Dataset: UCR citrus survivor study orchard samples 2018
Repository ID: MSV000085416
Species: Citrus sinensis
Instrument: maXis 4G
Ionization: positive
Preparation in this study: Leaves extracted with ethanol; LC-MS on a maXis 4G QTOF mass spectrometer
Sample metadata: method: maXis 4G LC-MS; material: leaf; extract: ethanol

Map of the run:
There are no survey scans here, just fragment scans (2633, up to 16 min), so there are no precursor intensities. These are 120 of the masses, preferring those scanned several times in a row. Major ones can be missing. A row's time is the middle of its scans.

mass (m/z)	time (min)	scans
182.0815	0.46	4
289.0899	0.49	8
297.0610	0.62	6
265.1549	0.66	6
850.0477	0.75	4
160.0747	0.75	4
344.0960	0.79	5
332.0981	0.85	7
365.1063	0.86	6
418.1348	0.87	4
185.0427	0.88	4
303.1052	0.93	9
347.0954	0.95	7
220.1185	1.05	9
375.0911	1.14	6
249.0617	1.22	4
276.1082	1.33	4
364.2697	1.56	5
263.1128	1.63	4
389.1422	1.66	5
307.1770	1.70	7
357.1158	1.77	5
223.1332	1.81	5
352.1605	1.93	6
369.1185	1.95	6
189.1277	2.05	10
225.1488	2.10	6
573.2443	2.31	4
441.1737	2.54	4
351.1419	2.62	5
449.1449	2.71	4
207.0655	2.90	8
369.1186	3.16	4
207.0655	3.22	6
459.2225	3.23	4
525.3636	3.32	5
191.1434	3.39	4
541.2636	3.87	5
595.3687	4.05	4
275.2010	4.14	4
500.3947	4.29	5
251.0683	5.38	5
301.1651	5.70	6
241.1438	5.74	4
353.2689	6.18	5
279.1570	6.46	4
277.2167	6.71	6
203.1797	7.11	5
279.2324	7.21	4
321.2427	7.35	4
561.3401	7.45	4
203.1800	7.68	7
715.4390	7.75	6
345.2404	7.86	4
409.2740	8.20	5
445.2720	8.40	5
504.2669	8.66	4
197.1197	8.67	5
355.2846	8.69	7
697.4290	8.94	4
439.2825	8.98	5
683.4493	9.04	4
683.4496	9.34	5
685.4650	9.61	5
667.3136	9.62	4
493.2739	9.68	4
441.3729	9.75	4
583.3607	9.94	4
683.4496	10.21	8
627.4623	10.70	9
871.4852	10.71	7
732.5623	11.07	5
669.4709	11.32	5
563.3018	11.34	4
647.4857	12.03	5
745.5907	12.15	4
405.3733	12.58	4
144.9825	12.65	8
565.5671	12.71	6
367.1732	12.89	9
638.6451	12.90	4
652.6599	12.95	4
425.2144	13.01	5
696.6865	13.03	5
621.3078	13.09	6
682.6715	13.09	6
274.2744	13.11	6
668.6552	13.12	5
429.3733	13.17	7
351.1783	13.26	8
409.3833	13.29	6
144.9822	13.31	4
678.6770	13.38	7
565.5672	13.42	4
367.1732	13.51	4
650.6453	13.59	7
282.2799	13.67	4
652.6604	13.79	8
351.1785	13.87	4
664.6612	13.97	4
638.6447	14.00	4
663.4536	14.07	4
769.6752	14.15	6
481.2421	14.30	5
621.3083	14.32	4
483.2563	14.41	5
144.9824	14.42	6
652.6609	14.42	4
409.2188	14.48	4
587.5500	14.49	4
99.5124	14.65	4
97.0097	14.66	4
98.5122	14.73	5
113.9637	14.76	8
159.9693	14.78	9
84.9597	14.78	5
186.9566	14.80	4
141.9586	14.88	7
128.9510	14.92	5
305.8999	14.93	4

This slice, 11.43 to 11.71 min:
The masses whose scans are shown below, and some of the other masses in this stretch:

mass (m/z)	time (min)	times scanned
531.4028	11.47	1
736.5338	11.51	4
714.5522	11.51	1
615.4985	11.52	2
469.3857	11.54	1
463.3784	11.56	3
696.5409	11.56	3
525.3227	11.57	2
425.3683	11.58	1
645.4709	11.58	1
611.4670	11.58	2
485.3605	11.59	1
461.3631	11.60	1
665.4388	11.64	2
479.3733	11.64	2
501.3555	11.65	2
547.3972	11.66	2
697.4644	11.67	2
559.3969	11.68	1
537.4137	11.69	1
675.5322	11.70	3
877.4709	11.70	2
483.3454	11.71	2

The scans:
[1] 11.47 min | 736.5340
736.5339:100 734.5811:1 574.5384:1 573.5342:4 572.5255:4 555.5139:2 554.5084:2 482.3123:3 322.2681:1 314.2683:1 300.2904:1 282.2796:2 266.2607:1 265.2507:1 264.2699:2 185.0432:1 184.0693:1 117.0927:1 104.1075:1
Ion formula probably C40H75NNaO9+.
Peak assignments: m/z 736.5339 C40H75NNaO9+ (precursor); m/z 572.5255 C34H70NO5+; m/z 554.5084 C38H66O2+•; m/z 482.3123 C26H44NO7+; m/z 314.2683 C18H36NO3+; m/z 300.2904 C18H38NO2+; m/z 282.2796 C18H36NO+; m/z 265.2507 C16H34NaO+; m/z 264.2699 C18H34N+; m/z 104.1075 C5H14NO+

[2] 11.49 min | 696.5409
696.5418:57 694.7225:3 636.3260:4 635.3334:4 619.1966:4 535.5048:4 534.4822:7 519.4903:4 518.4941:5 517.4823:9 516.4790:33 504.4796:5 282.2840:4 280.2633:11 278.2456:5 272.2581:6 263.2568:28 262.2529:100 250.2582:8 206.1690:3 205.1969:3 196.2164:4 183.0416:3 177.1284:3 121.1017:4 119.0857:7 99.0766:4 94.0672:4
Ion formula C40H74NO8+; adduct and structure open.
Peak assignments: m/z 696.5418 C40H74NO8+ (precursor); m/z 518.4941 C34H64NO2+; m/z 516.4790 C34H62NO2+; m/z 504.4796 C33H62NO2+; m/z 280.2633 C18H34NO+; m/z 272.2581 C16H34NO2+; m/z 262.2529 C18H32N+; m/z 121.1017 C9H13+; m/z 119.0857 C9H11+

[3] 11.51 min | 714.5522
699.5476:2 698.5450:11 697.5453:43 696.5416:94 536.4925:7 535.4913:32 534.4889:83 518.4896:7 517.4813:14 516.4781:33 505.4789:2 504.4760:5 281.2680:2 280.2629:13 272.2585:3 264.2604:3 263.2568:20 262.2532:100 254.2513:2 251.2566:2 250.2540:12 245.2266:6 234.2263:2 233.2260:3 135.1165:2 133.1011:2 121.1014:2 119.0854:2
Tentatively the lipid HexCer 34:2;O3 (C40H75NO9, [M+H]+).
Peak assignments: m/z 696.5416 C40H74NO8+ (H2O lost); m/z 534.4889 C34H64NO3+; m/z 516.4781 C34H62NO2+; m/z 504.4760 C33H62NO2+; m/z 280.2629 C18H34NO+; m/z 262.2532 C18H32N+; m/z 250.2540 C17H32N+; m/z 245.2266 C18H29+

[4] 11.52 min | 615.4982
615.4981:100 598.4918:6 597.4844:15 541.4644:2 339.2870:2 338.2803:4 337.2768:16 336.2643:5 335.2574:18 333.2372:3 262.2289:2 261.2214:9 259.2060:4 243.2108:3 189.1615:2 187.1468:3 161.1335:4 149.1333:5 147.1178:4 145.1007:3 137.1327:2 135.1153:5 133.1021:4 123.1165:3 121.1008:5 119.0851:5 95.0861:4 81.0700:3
Ion formula probably C39H67O5+.
Peak assignments: m/z 615.4981 C39H67O5+ (precursor); m/z 335.2574 C21H35O3+; m/z 262.2289 C18H30O+•; m/z 261.2214 C18H29O+; m/z 259.2060 C18H27O+; m/z 243.2108 C18H27+; m/z 161.1335 C12H17+; m/z 149.1333 C11H17+; m/z 147.1178 C11H15+; m/z 145.1007 C11H13+; m/z 137.1327 C10H17+; m/z 133.1021 C10H13+; m/z 123.1165 C9H15+; m/z 121.1008 C9H13+; m/z 119.0851 C9H11+; m/z 95.0861 C7H11+; m/z 81.0700 C6H9+

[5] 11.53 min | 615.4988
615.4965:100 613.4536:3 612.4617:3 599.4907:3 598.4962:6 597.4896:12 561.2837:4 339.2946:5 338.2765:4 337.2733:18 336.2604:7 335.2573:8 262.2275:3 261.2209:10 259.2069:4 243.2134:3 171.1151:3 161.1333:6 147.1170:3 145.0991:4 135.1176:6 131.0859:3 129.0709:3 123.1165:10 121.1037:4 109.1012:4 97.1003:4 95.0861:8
Ion formula probably C39H67O5+.
Peak assignments: m/z 615.4965 C39H67O5+ (precursor); m/z 598.4962 C39H66O4+•; m/z 597.4896 C39H65O4+ (H2O lost); m/z 337.2733 C21H37O3+; m/z 335.2573 C21H35O3+; m/z 261.2209 C18H29O+; m/z 259.2069 C18H27O+; m/z 161.1333 C12H17+; m/z 147.1170 C11H15+; m/z 135.1176 C10H15+; m/z 131.0859 C10H11+; m/z 129.0709 C10H9+; m/z 123.1165 C9H15+; m/z 109.1012 C8H13+; m/z 97.1003 C7H13+; m/z 95.0861 C7H11+

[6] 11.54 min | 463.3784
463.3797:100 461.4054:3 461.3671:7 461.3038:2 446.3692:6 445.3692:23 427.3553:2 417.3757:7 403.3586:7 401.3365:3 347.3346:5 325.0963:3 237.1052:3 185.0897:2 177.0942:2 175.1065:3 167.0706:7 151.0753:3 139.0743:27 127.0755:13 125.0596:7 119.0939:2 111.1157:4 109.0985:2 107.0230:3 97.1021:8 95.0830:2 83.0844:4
Ion formula probably C29H51O4+.

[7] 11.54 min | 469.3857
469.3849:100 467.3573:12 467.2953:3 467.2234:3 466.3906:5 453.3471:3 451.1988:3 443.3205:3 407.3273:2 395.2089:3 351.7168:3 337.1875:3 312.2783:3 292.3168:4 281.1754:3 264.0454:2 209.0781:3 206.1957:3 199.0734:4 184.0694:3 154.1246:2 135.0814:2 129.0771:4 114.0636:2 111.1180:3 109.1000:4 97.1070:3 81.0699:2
By mass alone: 81.0699 C6H9+. No formula scored well. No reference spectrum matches.

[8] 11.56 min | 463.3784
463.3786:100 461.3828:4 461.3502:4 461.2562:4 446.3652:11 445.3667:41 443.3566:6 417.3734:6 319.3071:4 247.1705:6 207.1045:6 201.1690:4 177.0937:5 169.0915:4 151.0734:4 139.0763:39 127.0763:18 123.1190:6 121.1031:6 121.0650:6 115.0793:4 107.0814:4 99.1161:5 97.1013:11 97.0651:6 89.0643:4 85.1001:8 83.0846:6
Ion formula C29H51O4+; adduct and structure open.
Peak assignments: m/z 463.3786 C29H51O4+ (precursor); m/z 445.3667 C29H49O3+ (H2O lost); m/z 417.3734 C28H49O2+ (CH2O2 lost); m/z 139.0763 C8H11O2+; m/z 127.0763 C7H11O2+; m/z 121.0650 C8H9O+; m/z 99.1161 C7H15+; m/z 97.1013 C7H13+; m/z 97.0651 C6H9O+; m/z 83.0846 C6H11+

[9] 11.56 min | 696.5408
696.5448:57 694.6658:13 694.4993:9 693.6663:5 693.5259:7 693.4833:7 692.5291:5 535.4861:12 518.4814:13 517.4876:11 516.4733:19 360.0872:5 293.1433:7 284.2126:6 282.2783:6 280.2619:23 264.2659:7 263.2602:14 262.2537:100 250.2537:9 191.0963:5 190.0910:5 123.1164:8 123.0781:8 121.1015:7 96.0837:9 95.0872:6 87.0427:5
Appears at about the same time as scan 3, and together they fit one molecule, C40H75NO9, as [M+H]+ there and [M+H-H2O]+ here. The ion is then C40H74NO8+.
Peak assignments: m/z 696.5448 C40H74NO8+ (precursor); m/z 535.4861 C38H63O+; m/z 517.4876 C34H63NO2+•; m/z 282.2783 C18H36NO+; m/z 262.2537 C18H32N+; m/z 250.2537 C17H32N+; m/z 123.1164 C9H15+; m/z 121.1015 C9H13+

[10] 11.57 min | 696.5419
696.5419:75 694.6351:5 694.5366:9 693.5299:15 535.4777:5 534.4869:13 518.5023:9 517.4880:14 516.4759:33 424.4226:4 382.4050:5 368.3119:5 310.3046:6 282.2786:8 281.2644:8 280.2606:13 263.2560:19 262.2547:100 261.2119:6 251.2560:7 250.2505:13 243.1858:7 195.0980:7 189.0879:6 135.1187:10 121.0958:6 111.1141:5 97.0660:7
Comes out with scan 3, and the two masses fit one molecule, C40H75NO9, as [M+H]+ there and [M+H-H2O]+ here. The ion is then C40H74NO8+.

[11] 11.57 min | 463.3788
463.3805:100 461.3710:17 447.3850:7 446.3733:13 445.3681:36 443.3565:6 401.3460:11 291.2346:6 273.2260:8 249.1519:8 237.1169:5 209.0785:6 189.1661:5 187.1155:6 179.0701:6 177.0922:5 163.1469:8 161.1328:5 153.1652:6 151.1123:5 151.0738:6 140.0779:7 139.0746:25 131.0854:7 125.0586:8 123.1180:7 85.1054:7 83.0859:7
Ion formula probably C29H51O4+.

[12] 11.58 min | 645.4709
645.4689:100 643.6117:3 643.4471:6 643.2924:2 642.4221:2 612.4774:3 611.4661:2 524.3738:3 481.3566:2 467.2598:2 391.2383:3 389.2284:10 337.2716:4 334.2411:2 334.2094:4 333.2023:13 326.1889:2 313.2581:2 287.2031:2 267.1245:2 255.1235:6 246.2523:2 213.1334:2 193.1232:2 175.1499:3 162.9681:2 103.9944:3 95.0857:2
Ion formula probably C37H66NaO7+.

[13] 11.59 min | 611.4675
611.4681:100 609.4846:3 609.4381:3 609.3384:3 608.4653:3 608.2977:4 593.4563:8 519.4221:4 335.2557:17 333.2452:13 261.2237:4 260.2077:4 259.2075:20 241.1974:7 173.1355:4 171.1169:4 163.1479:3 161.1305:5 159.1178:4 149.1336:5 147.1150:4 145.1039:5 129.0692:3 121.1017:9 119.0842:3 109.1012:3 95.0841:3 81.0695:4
Ion formula C39H63O5+; adduct and structure open. A better scan would help confirm this.

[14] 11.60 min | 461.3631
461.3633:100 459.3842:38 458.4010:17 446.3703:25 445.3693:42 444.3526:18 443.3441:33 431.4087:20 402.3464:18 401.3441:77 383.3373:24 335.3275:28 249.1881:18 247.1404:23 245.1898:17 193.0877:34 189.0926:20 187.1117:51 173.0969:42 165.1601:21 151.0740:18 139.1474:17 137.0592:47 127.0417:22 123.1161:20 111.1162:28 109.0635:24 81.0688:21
Ion formula probably C29H49O4+.

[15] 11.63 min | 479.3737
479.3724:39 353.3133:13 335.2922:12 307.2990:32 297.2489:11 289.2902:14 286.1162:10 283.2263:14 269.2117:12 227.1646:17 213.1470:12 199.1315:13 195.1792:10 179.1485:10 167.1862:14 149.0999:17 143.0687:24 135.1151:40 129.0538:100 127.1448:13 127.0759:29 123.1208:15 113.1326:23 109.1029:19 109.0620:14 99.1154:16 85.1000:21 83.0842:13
Ion formula probably C29H51O5+. A better scan would help confirm this.

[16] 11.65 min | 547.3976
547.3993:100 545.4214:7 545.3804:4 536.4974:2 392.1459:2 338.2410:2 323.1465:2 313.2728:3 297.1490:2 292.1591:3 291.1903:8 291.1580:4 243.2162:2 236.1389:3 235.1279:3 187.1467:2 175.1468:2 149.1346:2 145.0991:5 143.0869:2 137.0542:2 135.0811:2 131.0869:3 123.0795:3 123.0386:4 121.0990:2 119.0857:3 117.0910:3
By mass alone: 135.0811 C9H11O+, 119.0857 C9H11+, 117.0910 C6H13O2+. No formula scored well. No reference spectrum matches.

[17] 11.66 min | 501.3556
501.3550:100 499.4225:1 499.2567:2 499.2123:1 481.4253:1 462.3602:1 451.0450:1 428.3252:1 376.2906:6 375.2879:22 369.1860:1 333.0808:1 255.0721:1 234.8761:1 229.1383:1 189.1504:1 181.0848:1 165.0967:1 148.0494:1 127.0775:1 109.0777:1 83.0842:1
C29H50NaO5+; most likely C29H50O5 as [M+Na]+. No structure assigned. Another ion of the same compound would help confirm this.
Peak assignments: m/z 501.3550 C29H50NaO5+ (precursor); m/z 375.2879 C22H40NaO3+

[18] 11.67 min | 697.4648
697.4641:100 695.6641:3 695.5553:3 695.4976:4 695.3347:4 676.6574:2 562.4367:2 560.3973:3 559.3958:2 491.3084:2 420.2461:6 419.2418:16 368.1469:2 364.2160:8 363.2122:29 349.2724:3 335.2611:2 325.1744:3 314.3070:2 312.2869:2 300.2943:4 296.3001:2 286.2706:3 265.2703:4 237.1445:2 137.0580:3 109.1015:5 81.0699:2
By mass alone: 109.1015 C8H13+, 81.0699 C6H9+. No formula scored well. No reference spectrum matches.

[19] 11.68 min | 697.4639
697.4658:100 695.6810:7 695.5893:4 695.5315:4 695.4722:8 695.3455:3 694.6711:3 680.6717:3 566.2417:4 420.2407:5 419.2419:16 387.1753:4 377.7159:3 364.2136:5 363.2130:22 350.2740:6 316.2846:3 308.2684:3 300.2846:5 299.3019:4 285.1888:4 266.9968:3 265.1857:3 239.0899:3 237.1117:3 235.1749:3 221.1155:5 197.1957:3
No formula scored well. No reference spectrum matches.

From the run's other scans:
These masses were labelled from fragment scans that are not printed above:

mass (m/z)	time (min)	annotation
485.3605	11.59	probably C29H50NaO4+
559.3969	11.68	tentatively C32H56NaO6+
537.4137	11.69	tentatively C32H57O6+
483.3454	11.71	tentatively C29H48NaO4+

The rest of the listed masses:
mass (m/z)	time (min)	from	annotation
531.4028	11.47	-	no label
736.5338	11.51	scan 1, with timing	probably [M+Na]+ of the molecule that gives 714.5522 (tentatively HexCer 34:2;O3)
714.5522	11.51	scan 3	tentatively HexCer 34:2;O3, C40H75NO9 [M+H]+
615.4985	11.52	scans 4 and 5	tentatively C39H67O5+
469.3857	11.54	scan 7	no label
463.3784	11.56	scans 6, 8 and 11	tentatively C29H51O4+
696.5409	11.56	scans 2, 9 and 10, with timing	probably [M+H-H2O]+ of the molecule that gives 714.5522 (tentatively HexCer 34:2;O3)
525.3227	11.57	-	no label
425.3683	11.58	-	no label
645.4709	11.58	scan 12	tentatively C37H66NaO7+
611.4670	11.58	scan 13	probably C39H63O5+
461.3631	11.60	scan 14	tentatively C29H49O4+
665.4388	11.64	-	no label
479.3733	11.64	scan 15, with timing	probably [M+H]+ of the molecule that gives 501.3555 (C29H50O5)
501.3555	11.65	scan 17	probably C29H50O5 [M+Na]+
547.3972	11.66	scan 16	no label
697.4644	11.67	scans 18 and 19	no label
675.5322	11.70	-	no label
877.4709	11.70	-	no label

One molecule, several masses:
- At 11.51 min, 3 masses probably come from one molecule, tentatively HexCer 34:2;O3 (C40H75NO9): 714.5522 [M+H]+, 736.5338 [M+Na]+ and 696.5409 [M+H-H2O]+.
- At 11.65 min, 2 masses probably come from one molecule, C29H50O5: 501.3555 [M+Na]+ and 479.3733 [M+H]+.